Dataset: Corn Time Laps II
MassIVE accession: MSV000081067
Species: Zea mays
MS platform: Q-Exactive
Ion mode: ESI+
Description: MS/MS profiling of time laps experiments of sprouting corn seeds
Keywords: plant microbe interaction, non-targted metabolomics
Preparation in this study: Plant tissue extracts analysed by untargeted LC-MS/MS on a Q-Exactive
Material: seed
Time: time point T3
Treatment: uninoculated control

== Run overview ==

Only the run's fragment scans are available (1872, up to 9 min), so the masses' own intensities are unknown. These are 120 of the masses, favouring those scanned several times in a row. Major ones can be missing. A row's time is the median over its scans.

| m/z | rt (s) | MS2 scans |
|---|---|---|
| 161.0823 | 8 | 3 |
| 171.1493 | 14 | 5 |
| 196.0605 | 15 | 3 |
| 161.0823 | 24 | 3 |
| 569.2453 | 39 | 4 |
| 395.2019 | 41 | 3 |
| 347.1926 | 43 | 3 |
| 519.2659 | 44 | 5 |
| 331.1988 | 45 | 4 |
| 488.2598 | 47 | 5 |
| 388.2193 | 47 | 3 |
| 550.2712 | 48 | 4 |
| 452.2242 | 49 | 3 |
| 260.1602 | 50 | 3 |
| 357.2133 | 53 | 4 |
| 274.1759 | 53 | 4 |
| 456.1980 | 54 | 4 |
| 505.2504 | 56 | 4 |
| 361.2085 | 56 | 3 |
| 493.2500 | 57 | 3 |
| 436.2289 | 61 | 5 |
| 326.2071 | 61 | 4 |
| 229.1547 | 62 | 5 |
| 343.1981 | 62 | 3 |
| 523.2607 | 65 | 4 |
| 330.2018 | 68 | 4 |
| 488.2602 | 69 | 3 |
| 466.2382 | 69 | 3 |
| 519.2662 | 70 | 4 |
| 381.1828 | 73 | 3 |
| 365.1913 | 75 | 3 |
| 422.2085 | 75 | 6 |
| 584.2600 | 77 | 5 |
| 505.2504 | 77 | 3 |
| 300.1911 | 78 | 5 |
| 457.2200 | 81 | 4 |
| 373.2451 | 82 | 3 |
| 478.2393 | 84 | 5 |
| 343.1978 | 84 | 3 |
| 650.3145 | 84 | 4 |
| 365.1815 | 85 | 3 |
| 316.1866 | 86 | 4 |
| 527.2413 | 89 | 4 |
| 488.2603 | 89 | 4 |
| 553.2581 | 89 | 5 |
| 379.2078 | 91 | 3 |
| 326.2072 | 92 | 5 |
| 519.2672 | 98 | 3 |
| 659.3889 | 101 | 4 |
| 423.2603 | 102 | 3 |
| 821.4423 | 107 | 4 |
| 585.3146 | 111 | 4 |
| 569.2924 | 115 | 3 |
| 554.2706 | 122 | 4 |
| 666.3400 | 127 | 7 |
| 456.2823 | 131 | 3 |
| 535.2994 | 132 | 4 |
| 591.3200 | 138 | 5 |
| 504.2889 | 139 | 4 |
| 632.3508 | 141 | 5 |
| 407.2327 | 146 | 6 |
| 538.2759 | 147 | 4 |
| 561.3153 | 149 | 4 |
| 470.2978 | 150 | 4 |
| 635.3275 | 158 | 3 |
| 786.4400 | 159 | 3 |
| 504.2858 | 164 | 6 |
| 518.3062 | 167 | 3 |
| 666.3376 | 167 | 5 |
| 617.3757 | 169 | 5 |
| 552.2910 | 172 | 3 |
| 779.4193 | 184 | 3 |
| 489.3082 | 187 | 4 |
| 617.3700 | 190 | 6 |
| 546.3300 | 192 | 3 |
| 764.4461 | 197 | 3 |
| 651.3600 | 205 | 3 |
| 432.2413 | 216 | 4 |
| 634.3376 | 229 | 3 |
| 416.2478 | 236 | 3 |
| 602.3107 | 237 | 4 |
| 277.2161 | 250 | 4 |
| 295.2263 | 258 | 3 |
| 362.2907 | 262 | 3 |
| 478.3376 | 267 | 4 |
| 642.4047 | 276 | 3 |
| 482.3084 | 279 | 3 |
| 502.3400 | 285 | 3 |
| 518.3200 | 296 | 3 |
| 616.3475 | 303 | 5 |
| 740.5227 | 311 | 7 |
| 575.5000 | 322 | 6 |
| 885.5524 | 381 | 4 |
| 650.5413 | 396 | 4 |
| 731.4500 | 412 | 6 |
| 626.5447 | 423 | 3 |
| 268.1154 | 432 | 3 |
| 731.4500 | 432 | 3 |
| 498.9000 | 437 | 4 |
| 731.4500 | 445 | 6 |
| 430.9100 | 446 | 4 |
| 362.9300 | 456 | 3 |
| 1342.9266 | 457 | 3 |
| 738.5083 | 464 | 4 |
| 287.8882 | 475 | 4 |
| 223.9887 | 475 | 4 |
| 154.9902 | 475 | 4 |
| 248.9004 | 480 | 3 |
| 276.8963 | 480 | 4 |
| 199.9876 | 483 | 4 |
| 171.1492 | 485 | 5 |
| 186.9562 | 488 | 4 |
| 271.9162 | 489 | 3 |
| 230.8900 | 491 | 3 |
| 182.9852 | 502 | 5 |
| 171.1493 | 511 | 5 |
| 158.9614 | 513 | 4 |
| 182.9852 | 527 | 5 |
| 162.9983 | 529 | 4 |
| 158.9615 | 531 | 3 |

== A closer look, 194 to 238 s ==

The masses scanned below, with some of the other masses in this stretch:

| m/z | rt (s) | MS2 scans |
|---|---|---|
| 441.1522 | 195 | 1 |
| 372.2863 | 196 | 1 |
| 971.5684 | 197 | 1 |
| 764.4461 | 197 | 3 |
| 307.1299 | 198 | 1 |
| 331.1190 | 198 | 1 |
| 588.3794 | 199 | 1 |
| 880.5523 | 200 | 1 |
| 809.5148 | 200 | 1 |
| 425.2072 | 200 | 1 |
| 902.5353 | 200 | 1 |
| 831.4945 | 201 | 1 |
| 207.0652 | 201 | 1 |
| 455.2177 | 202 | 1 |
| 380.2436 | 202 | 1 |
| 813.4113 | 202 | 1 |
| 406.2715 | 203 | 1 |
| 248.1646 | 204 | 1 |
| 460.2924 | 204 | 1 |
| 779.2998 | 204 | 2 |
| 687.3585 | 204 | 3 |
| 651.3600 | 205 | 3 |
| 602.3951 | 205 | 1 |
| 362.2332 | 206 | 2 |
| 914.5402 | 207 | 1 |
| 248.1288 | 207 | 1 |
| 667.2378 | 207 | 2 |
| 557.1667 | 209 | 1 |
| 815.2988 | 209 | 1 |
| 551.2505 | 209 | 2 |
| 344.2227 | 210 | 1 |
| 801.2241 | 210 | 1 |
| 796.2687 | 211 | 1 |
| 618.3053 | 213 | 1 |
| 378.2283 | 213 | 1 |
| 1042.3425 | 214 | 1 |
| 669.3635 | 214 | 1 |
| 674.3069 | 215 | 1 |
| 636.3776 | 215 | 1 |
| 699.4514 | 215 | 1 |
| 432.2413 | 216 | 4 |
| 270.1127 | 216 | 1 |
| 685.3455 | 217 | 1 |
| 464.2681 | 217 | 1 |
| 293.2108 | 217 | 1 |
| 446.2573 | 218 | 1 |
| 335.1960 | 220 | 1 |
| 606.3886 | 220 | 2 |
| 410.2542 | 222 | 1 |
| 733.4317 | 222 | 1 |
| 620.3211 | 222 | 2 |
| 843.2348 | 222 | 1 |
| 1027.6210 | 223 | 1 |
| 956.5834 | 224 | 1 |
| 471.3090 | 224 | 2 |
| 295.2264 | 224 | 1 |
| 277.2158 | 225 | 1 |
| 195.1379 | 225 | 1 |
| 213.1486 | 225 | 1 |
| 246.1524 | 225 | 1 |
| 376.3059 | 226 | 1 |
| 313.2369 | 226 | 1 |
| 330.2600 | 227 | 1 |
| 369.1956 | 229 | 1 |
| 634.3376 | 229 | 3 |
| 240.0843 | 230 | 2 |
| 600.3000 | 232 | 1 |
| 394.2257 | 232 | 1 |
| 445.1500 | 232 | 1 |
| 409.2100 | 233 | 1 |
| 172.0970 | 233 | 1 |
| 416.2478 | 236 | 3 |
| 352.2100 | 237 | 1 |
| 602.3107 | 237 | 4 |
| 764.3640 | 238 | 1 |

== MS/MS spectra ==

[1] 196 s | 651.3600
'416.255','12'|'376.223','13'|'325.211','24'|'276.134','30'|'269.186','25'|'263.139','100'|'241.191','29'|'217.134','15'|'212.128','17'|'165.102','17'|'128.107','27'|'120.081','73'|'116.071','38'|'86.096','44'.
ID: Best ion formula, uncertain: C32H51N4O10+. A better scan would help confirm this.
Annotated peaks: 86.096: C5H12N+ | 116.071: C5H10NO2+ | 120.081: C8H10N+ | 128.107: C7H14NO+ | 165.102: C9H13N2O+ | 212.128: C11H18NO3+ | 217.134: C13H17N2O+ | 241.191: C13H25N2O2+ | 263.139: C14H19N2O3+ | 269.186: C14H25N2O3+ | 276.134: C14H18N3O3+ | 325.211: C17H29N2O4+ | 376.223: C20H30N3O4+ | 416.255: C23H34N3O4+

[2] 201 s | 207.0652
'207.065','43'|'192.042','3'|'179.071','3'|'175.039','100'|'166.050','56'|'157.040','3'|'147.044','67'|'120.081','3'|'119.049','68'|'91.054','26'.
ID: The ion is C11H11O4+. Class: Cinnamic acids and derivatives.
Annotated peaks: 91.054: C7H7+ | 119.049: C8H7O+ (C3H4O3 lost) | 147.044: C9H7O2+ (C2H4O2 lost) | 175.039: C10H7O3+ (CH4O lost) | 207.065: C11H11O4+ (precursor)

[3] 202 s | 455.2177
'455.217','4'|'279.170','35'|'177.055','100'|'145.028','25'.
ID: Ion C25H31N2O6+, likely [M+H]+ of C25H30N2O6; structure open. Class: Cinnamic acids and derivatives.
Structure candidates for C25H30N2O6 [M+H]+, most likely first: 0.21 COc1cc(C=CC(=O)NCCCCCNC(=O)C=Cc2ccc(O)c(OC)c2)ccc1O (in silico) | 0.79 none of these
Annotated peaks: 145.028: C9H5O2+ | 177.055: C10H9O3+ | 279.170: C15H23N2O3+ | 455.217: C25H31N2O6+ (precursor)

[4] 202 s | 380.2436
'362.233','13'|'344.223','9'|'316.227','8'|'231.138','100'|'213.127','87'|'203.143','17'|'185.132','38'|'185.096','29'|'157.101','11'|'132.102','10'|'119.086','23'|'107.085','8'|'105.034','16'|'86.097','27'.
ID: Ion C21H34NO5+, likely [M+H]+ of C21H33NO5; structure open.
Annotated peaks: 86.097: C5H12N+ | 105.034: C7H5O+ | 107.085: C8H11+ | 119.086: C9H11+ | 132.102: C6H14NO2+ | 157.101: C12H13+ | 185.096: C13H13O+ | 185.132: C14H17+ | 203.143: C14H19O+ | 231.138: C15H19O2+ | 316.227: C20H30NO2+ (CH2O2 + H2O lost) | 344.223: C21H30NO3+ (2 H2O lost) | 362.233: C21H32NO4+ (H2O lost)

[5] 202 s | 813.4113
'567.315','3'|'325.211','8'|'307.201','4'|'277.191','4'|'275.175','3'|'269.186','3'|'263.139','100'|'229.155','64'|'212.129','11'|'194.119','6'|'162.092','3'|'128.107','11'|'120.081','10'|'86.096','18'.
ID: Low-mass fragments fit 120.081 C8H10N+, 86.096 C5H12N+. Often a marker: 86.096 (leucine or isoleucine immonium); isomers are possible.

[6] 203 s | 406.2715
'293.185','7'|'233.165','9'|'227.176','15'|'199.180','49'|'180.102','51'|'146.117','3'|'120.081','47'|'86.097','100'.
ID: Ion C22H36N3O4+, likely [M+H]+ of C22H35N3O4; structure open. Class: Polypeptides.
Structure candidates for C22H35N3O4 [M+H]+, most likely first: 0.19 COC(=O)C(Cc1ccccc1)NC(=O)C(CC(C)C)NC(=O)C(N)CC(C)C (in silico) | 0.81 none of these
Annotated peaks: 86.097: C5H12N+ | 120.081: C8H10N+ | 180.102: C10H14NO2+ | 199.180: C11H23N2O+ | 227.176: C12H23N2O2+ | 233.165: C14H21N2O+ | 293.185: C16H25N2O3+

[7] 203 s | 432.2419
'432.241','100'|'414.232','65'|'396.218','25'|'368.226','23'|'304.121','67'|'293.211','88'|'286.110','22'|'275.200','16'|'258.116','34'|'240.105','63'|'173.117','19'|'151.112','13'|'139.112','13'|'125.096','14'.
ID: Ion C21H38NO6S+, likely [M+H]+ of C21H37NO6S; structure open.
Annotated peaks: 125.096: C8H13O+ | 139.112: C9H15O+ | 151.112: C10H15O+ | 173.117: C9H17O3+ | 240.105: C12H18NO2S+ | 258.116: C12H20NO3S+ | 275.200: C18H27O2+ | 286.110: C13H20NO4S+ | 293.211: C18H29O3+ | 304.121: C13H22NO5S+ | 368.226: C20H34NO3S+ (CH2O2 + H2O lost) | 396.218: C21H34NO4S+ (2 H2O lost) | 414.232: C21H36NO5S+ (H2O lost) | 432.241: C21H38NO6S+ (precursor)

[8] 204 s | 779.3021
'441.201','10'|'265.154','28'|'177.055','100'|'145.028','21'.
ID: Ion C40H47N2O14+, likely [M+H]+ of C40H46N2O14; structure open. Class: Cinnamic acids and derivatives.
Annotated peaks: 145.028: C9H5O2+ | 177.055: C10H9O3+ | 265.154: C14H21N2O3+ | 441.201: C24H29N2O6+

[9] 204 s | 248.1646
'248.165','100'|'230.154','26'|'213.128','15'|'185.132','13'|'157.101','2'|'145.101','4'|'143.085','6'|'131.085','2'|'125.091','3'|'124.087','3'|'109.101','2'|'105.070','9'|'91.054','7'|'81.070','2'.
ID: Ion C15H22NO2+, likely [M+H]+ of C15H21NO2; structure open.
Annotated peaks: 81.070: C6H9+ | 91.054: C7H7+ | 105.070: C8H9+ | 109.101: C8H13+ | 131.085: C10H11+ | 143.085: C11H11+ | 145.101: C11H13+ | 157.101: C12H13+ (C3H9NO2 lost) | 185.132: C14H17+ (CH5NO2 lost) | 213.128: C15H17O+ (H2O + NH3 lost) | 230.154: C15H20NO+ (H2O lost) | 248.165: C15H22NO2+ (precursor)

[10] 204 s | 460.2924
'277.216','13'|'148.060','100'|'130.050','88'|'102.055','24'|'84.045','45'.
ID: Ion C23H42NO8+, likely [M+H]+ of C23H41NO8; structure open. Class: Carboxylic acids and derivatives.
Annotated peaks: 84.045: C4H6NO+ | 102.055: C4H8NO2+ | 130.050: C5H8NO3+ | 148.060: C5H10NO4+ | 277.216: C18H29O2+

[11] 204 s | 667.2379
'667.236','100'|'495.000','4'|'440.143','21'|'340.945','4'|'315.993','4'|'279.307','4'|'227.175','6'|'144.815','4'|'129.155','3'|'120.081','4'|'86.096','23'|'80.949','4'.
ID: Low-mass fragments fit 120.081 C8H10N+, 86.096 C5H12N+. Often a marker: 120.081 (phenylalanine immonium), 86.096 (leucine or isoleucine immonium); isomers are possible.

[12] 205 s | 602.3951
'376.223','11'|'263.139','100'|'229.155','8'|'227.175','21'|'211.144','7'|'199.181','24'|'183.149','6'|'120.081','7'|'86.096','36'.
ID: Ion C32H52N5O6+, likely [M+H]+ of C32H51N5O6; structure open. Class: Polypeptides. A better scan would help confirm this.
Annotated peaks: 86.096: C5H12N+ | 120.081: C8H10N+ | 183.149: C10H19N2O+ | 199.181: C11H23N2O+ | 211.144: C11H19N2O2+ | 227.175: C12H23N2O2+ | 229.155: C11H21N2O3+ | 263.139: C14H19N2O3+ | 376.223: C20H30N3O4+

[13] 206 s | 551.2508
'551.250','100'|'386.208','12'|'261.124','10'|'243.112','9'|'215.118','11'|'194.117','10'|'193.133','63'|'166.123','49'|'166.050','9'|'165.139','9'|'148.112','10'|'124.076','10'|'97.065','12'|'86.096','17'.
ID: Best ion formula, uncertain: C29H35N4O7+.
Annotated peaks: 86.096: C5H12N+ | 97.065: C6H9O+ | 124.076: C7H10NO+ | 148.112: C10H14N+ | 165.139: C10H17N2+ | 166.050: C8H8NO3+ | 166.123: C10H16NO+ | 193.133: C11H17N2O+ | 194.117: C11H16NO2+ | 215.118: C13H15N2O+ | 243.112: C14H15N2O2+ | 261.124: C14H17N2O3+ | 386.208: C21H28N3O4+ | 551.250: C29H35N4O7+ (precursor)

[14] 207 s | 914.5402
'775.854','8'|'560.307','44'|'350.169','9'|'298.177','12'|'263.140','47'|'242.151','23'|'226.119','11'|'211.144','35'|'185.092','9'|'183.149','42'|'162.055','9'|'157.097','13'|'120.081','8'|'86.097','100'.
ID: Low-mass fragments fit 120.081 C8H10N+, 86.097 C5H12N+. Often a marker: 86.097 (leucine or isoleucine immonium); isomers are possible.

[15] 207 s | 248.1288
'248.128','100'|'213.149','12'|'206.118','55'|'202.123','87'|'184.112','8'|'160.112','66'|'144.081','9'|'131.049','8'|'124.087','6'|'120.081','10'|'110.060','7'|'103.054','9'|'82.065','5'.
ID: Ion C14H18NO3+, likely [M+H]+ of C14H17NO3; structure open. Class: Carboxylic acids and derivatives.
Structure candidates for C14H17NO3 [M+H]+, most likely first: 0.44 2-(4-oxopent-2-en-2-ylamino)-3-phenylpropanoic acid, CC(=O)C=C(C)NC(Cc1ccccc1)C(=O)O | 0.56 none of these
Annotated peaks: 82.065: C5H8N+ | 103.054: C8H7+ | 110.060: C6H8NO+ | 120.081: C8H10N+ | 131.049: C9H7O+ | 144.081: C10H10N+ | 160.112: C11H14N+ (C3H4O3 lost) | 184.112: C13H14N+ (CH2O2 + H2O lost) | 202.123: C13H16NO+ (CH2O2 lost) | 206.118: C12H16NO2+ (C2H2O lost) | 248.128: C14H18NO3+ (precursor)

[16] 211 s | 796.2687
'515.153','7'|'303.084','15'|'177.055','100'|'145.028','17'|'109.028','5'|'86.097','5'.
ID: Ion C36H46NO19+, likely [M+NH4]+ of C36H42O19; structure open. Class: Carboxylic acids and derivatives.
Structure candidates for C36H42O19 [M+NH4]+, most likely first: 0.13 Smilaside a, COc1cc(C=CC(=O)OCC2OC(CO)(OC3OC(COC(C)=O)C(OC(C)=O)C(O)C3O)C(OC(=O)C=Cc3ccc(O)c(OC)c3)C2O)ccc1O | 0.08 COc1cc(C=CC(=O)OCC2OC(CO)(OC3OC(COC(C)=O)C(O)C(O)C3OC(C)=O)C(OC(=O)C=Cc3ccc(O)c(OC)c3)C2O)ccc1O | 0.03 COc1cc(C=CC(=O)OCC2OC(CO)(OC3OC(COC(C)=O)C(O)C(OC(C)=O)C3O)C(OC(=O)C=Cc3ccc(O)c(OC)c3)C2O)ccc1O | 0.76 none of these
Annotated peaks: 109.028: C6H5O2+ | 145.028: C9H5O2+ | 177.055: C10H9O3+ | 303.084: C16H15O6+ | 515.153: C26H27O11+

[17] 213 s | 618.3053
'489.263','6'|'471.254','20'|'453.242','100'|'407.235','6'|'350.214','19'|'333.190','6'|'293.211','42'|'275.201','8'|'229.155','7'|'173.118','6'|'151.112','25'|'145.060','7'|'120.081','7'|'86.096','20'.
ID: Ion C28H48N3O10S+, likely [M+H]+ of C28H47N3O10S; structure open.
Structure candidates for C28H47N3O10S [M+H]+, most likely first: 0.11 CCCCCC(O)C(C=CC(=O)CCCCCCCC(=O)O)SCC(NC(=O)CCC(N)C(=O)O)C(=O)NCC(=O)O (in silico) | 0.89 none of these
Annotated peaks: 86.096: C5H12N+ | 120.081: C8H10N+ | 145.060: C5H9N2O3+ | 151.112: C10H15O+ | 173.118: C9H17O3+ | 229.155: C11H21N2O3+ | 275.201: C18H27O2+ | 293.211: C18H29O3+ | 350.214: C20H32NO2S+ | 471.254: C23H39N2O6S+ | 489.263: C23H41N2O7S+

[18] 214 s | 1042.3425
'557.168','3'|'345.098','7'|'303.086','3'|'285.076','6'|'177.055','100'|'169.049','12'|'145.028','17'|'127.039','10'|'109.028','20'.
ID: Ion C46H60NO26+, likely [M+NH4]+ of C46H56O26; structure open. Class: Carboxylic acids and derivatives.
Annotated peaks: 109.028: C6H5O2+ | 127.039: C6H7O3+ | 145.028: C9H5O2+ | 169.049: C8H9O4+ | 177.055: C10H9O3+ | 285.076: C16H13O5+ | 345.098: C18H17O7+

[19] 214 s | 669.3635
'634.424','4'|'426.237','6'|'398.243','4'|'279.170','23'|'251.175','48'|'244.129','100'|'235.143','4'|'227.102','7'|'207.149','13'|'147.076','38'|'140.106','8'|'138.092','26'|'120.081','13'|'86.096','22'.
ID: Low-mass fragments fit 147.076 C5H11N2O3+, 120.081 C8H10N+, 86.096 C5H12N+. Often a marker: 86.096 (leucine or isoleucine immonium); isomers are possible.

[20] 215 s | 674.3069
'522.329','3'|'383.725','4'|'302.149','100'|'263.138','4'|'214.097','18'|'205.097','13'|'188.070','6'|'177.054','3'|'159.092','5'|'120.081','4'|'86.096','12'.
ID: Ion C38H40N7O5+, likely [M+H]+ of C38H39N7O5; structure open.
Structure candidates for C38H39N7O5 [M+H]+, most likely first: 0.23 NC(Cc1c[nH]c2ccccc12)C(=O)NC(Cc1c[nH]c2ccccc12)C(=O)N1CCCC1C(=O)NC(Cc1c[nH]c2ccccc12)C(=O)O (in silico) | 0.77 none of these
Annotated peaks: 86.096: C5H12N+ | 159.092: C10H11N2+ | 188.070: C11H10NO2+ | 205.097: C11H13N2O2+ | 214.097: C12H12N3O+ | 302.149: C16H20N3O3+

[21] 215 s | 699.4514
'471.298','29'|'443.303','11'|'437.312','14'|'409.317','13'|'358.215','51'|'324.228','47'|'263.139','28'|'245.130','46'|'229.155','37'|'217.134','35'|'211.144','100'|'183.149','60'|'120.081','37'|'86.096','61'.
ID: Low-mass fragments fit 120.081 C8H10N+, 86.096 C5H12N+. Often a marker: 120.081 (phenylalanine immonium), 86.096 (leucine or isoleucine immonium); isomers are possible.

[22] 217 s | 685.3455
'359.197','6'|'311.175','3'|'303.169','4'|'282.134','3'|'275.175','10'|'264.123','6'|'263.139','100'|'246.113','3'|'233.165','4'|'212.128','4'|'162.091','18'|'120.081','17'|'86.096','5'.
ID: Best ion formula, uncertain: C35H49N4O10+.
Annotated peaks: 86.096: C5H12N+ | 120.081: C8H10N+ | 162.091: C10H12NO+ | 263.139: C14H19N2O3+ | 264.123: C14H18NO4+ | 275.175: C16H23N2O2+ | 359.197: C20H27N2O4+

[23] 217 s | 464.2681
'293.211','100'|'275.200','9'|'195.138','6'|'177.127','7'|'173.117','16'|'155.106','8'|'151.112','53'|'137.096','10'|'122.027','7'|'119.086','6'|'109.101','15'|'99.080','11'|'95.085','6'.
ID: Low-mass fragments fit 119.086 C9H11+, 109.101 C8H13+, 95.085 C7H11+. Formula candidates: C22H44NO5P2+, score 0.12.

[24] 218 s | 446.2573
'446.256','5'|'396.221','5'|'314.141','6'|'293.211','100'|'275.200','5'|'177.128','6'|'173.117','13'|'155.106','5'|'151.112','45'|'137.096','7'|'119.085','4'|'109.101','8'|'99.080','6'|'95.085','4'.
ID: Low-mass fragments fit 109.101 C8H13+. Formula candidates: C22H40NO6S+, score 0.48.

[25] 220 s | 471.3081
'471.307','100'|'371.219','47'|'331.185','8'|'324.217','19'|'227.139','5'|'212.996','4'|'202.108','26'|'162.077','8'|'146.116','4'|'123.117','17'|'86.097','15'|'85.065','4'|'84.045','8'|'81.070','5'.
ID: Best ion formula, uncertain: C24H43N2O7+.
Annotated peaks: 81.070: C6H9+ | 84.045: C4H6NO+ | 85.065: C5H9O+ | 86.097: C5H12N+ | 123.117: C9H15+ | 162.077: C6H12NO4+ | 202.108: C9H16NO4+ | 227.139: C11H19N2O3+ | 324.217: C18H30NO4+ | 331.185: C15H27N2O6+ | 371.219: C18H31N2O6+ | 471.307: C24H43N2O7+ (precursor)

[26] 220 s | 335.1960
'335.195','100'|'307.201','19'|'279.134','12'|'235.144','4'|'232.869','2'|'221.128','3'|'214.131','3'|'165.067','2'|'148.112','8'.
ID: Ion C18H27N2O4+, likely [M+H]+ of C18H26N2O4; structure open.
Structure candidates for C18H26N2O4 [M+H]+, most likely first: 0.13 CC(C)(C)OC(=O)NC1CCN(C(C(=O)O)c2ccccc2)CC1 | 0.06 1-Boc-4-[3-(ethoxycarbonyl)phenyl]piperazine, CCOC(=O)c1cccc(N2CCN(C(=O)OC(C)(C)C)CC2)c1 | 0.81 none of these
Annotated peaks: 148.112: C10H14N+ | 165.067: C8H9N2O2+ | 221.128: C12H17N2O2+ | 235.144: C13H19N2O2+ | 279.134: C14H19N2O4+ (C4H8 lost) | 307.201: C17H27N2O3+ (CO lost) | 335.195: C18H27N2O4+ (precursor)

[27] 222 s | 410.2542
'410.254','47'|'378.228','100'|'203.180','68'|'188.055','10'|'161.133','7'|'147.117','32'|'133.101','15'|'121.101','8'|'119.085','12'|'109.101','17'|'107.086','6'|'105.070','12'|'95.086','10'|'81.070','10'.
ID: Best ion formula, uncertain: C22H36NO6+. This ion alone may not settle the call.
Annotated peaks: 81.070: C6H9+ | 95.086: C7H11+ | 105.070: C8H9+ | 107.086: C8H11+ | 109.101: C8H13+ | 119.085: C9H11+ | 121.101: C9H13+ | 133.101: C10H13+ | 147.117: C11H15+ | 161.133: C12H17+ | 188.055: C7H10NO5+ | 203.180: C15H23+ | 378.228: C21H32NO5+ (CH4O lost) | 410.254: C22H36NO6+ (precursor)

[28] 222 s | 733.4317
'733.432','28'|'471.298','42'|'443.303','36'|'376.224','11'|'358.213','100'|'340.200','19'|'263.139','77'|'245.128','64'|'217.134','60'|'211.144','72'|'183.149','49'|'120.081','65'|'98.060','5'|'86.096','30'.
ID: Ion C40H57N6O7+, likely [M+H]+ of C40H56N6O7; structure open.
Annotated peaks: 86.096: C5H12N+ | 98.060: C5H8NO+ | 120.081: C8H10N+ | 183.149: C10H19N2O+ | 211.144: C11H19N2O2+ | 217.134: C13H17N2O+ | 245.128: C14H17N2O2+ | 263.139: C14H19N2O3+ | 358.213: C20H28N3O3+ | 376.224: C20H30N3O4+ | 733.432: C40H57N6O7+ (precursor)

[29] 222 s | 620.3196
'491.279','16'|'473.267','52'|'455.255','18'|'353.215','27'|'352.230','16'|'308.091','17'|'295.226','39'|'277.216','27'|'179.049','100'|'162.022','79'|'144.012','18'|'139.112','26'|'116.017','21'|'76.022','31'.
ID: Ion C28H50N3O10S+, likely [M+H]+ of C28H49N3O10S; structure open. Class: Carboxylic acids and derivatives.
Structure candidates for C28H49N3O10S [M+H]+, most likely first: 0.11 CCCCCC(O)C(CC(=O)CCCCCCCCC(=O)O)SCC(NC(=O)CCC(N)C(=O)O)C(=O)NCC(=O)O (in silico) | 0.03 CCCCCCC(=O)CC(SCC(NC(=O)CCC(N)C(=O)O)C(=O)NCC(=O)O)C(O)CCCCCCCC(=O)O (in silico) | 0.86 none of these
Annotated peaks: 76.022: C2H6NS+ | 116.017: C4H6NOS+ | 139.112: C9H15O+ | 144.012: C5H6NO2S+ | 162.022: C5H8NO3S+ | 277.216: C18H29O2+ | 295.226: C18H31O3+ | 352.230: C20H34NO2S+ | 491.279: C23H43N2O7S+

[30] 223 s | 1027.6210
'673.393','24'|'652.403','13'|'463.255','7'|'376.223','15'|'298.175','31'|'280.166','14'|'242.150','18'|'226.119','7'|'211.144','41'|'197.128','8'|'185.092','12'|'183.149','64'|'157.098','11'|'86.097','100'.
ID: Best ion formula, uncertain: C51H83N10O12+.
Annotated peaks: 86.097: C5H12N+ | 157.098: C7H13N2O2+ | 183.149: C10H19N2O+ | 185.092: C8H13N2O3+ | 197.128: C10H17N2O2+ | 211.144: C11H19N2O2+ | 226.119: C10H16N3O3+ | 242.150: C11H20N3O3+ | 280.166: C14H22N3O3+

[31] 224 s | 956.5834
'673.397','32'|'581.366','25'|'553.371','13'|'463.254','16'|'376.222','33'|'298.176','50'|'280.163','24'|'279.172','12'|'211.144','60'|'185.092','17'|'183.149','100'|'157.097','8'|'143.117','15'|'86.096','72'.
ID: Best ion formula, uncertain: C48H78N9O11+.
Annotated peaks: 86.096: C5H12N+ | 143.117: C7H15N2O+ | 157.097: C7H13N2O2+ | 183.149: C10H19N2O+ | 185.092: C8H13N2O3+ | 211.144: C11H19N2O2+ | 279.172: C15H23N2O3+

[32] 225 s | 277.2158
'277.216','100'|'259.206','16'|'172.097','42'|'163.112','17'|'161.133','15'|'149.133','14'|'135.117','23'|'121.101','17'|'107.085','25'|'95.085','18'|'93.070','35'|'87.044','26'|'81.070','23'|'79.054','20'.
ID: The ion is C18H29O2+. May be an in-source fragment.
Annotated peaks: 79.054: C6H7+ | 81.070: C6H9+ | 87.044: C4H7O2+ | 93.070: C7H9+ | 95.085: C7H11+ | 107.085: C8H11+ | 121.101: C9H13+ | 135.117: C10H15+ | 149.133: C11H17+ | 161.133: C12H17+ | 163.112: C11H15O+ | 259.206: C18H27O+ (H2O lost) | 277.216: C18H29O2+ (precursor)

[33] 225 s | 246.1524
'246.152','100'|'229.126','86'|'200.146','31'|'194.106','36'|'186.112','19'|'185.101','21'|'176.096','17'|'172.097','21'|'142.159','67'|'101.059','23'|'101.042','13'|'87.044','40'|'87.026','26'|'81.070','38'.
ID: [M+H]+ of C12H23NO2S; best candidate, uncertain: 2-octyl-1,3-thiazolidine-4-carboxylic acid, CCCCCCCCC1NC(C(=O)O)CS1. Class: Carboxylic acids and derivatives.
Structure candidates for C12H23NO2S [M+H]+, most likely first: 0.63 2-octyl-1,3-thiazolidine-4-carboxylic acid, CCCCCCCCC1NC(C(=O)O)CS1 | 0.37 none of these
Annotated peaks: 81.070: C6H9+ | 87.026: C4H7S+ | 87.044: C4H7O2+ | 101.042: C5H9S+ | 101.059: C5H9O2+ | 142.159: C9H20N+ | 200.146: C11H22NS+ (CH2O2 lost) | 229.126: C12H21O2S+ (NH3 lost) | 246.152: C12H24NO2S+ (precursor)

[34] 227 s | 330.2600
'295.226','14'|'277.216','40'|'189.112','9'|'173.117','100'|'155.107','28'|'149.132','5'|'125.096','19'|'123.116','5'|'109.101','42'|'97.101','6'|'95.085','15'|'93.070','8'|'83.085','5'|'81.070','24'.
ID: Low-mass fragments fit 109.101 C8H13+, 97.101 C7H13+, 95.085 C7H11+, 93.070 C7H9+, 81.070 C6H9+.

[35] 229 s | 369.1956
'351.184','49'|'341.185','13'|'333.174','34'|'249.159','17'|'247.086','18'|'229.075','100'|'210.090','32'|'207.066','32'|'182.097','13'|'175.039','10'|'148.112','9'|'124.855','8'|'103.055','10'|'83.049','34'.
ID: Mass differences fit H2O to 351.184, 2 H2O to 333.174. Low-mass fragments fit 148.112 C10H14N+, 103.055 C8H7+. Formula candidates: C17H29N4O3S+, score 0.15.

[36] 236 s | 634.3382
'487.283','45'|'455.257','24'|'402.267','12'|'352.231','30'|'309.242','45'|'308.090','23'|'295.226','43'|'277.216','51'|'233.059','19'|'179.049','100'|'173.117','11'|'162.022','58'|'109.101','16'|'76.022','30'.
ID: Best ion formula, uncertain: C29H52N3O10S+.
Structure candidates for C29H51N3O10S [M+H]+, most likely first: 0.08 CCCCCC(O)C(CC(=O)CCCCCCCCC(=O)OC)SCC(NC(=O)CCC(N)C(=O)O)C(=O)NCC(=O)O (in silico) | 0.04 CCCCCCC(=O)CC(SCC(NC(=O)CCC(N)C(=O)O)C(=O)NCC(=O)O)C(O)CCCCCCCC(=O)OC (in silico) | 0.88 none of these
Annotated peaks: 76.022: C2H6NS+ | 109.101: C8H13+ | 162.022: C5H8NO3S+ | 173.117: C9H17O3+ | 277.216: C18H29O2+ | 295.226: C18H31O3+ | 309.242: C19H33O3+ | 402.267: C21H40NO4S+

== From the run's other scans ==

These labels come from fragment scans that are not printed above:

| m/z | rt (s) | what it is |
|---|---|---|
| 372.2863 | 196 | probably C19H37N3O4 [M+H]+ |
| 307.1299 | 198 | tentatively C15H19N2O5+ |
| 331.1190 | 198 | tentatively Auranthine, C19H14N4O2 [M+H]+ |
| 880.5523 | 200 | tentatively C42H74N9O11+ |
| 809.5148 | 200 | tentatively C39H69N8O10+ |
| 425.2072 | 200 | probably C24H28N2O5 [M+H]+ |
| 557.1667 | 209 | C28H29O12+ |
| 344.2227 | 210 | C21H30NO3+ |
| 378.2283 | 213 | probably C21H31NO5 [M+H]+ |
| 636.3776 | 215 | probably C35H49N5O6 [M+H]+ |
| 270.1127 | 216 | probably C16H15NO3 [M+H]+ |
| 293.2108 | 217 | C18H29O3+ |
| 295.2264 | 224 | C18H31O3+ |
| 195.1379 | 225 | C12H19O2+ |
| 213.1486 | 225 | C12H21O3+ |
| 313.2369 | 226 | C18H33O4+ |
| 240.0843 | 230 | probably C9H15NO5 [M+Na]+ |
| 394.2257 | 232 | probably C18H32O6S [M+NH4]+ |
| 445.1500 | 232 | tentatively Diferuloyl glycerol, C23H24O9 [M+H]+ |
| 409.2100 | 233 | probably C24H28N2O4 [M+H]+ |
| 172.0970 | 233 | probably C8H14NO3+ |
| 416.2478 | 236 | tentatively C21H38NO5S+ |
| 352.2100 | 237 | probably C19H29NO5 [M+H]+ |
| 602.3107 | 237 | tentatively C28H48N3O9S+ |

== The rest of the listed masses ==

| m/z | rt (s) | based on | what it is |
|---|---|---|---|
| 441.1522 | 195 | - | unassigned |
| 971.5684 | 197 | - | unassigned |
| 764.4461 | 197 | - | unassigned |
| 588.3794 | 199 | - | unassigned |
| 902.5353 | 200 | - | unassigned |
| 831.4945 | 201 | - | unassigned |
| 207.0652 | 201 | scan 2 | C11H11O4+ |
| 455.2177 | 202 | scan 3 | probably C25H30N2O6 [M+H]+ |
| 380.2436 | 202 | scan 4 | probably C21H33NO5 [M+H]+ |
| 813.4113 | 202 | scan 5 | unassigned |
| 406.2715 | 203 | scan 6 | probably C22H35N3O4 [M+H]+ |
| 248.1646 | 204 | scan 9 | probably C15H21NO2 [M+H]+ |
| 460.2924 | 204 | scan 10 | probably C23H41NO8 [M+H]+ |
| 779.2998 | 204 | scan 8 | probably C40H46N2O14 [M+H]+ |
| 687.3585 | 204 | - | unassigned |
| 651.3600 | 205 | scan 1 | tentatively C32H51N4O10+ |
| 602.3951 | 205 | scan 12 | probably C32H51N5O6 [M+H]+ |
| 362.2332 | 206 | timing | probably [M+H-H2O]+ of the molecule that gives 380.2436 (C21H33NO5) |
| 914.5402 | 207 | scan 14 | unassigned |
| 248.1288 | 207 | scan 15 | probably C14H17NO3 [M+H]+ |
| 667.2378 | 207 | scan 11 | unassigned |
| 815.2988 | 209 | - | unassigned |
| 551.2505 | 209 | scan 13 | tentatively C29H35N4O7+ |
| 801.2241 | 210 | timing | probably [M+Na]+ of the molecule that gives 796.2687 (C36H42O19) |
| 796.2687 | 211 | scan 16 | probably C36H42O19 [M+NH4]+ |
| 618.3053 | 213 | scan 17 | probably C28H47N3O10S [M+H]+ |
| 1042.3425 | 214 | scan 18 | probably C46H56O26 [M+NH4]+ |
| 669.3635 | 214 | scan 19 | unassigned |
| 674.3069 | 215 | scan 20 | probably C38H39N7O5 [M+H]+ |
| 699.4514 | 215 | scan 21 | unassigned |
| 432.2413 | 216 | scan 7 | probably C21H37NO6S [M+H]+ |
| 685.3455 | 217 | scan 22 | tentatively C35H49N4O10+ |
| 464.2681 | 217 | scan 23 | unassigned |
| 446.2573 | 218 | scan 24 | unassigned |
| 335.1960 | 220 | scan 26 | probably C18H26N2O4 [M+H]+ |
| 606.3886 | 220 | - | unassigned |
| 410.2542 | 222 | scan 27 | tentatively C22H36NO6+ |
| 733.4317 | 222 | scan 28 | probably C40H56N6O7 [M+H]+ |
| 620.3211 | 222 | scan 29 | probably C28H49N3O10S [M+H]+ |
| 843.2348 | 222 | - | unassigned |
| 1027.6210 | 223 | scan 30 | tentatively C51H83N10O12+ |
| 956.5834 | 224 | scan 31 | tentatively C48H78N9O11+ |
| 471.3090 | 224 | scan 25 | tentatively C24H43N2O7+ |
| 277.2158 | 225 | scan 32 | C18H29O2+ |
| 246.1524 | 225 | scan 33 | tentatively 2-octyl-1,3-thiazolidine-4-carboxylic acid, C12H23NO2S [M+H]+ |
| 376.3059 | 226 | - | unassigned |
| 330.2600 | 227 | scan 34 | unassigned |
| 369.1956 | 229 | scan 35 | unassigned |
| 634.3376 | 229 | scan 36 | tentatively C29H52N3O10S+ |
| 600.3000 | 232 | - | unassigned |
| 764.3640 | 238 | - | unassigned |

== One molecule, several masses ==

- At 202 s, 2 masses probably come from one molecule, C21H33NO5: 380.2436 [M+H]+ and 362.2332 [M+H-H2O]+.
- At 211 s, 2 masses probably come from one molecule, C36H42O19: 796.2687 [M+NH4]+ and 801.2241 [M+Na]+.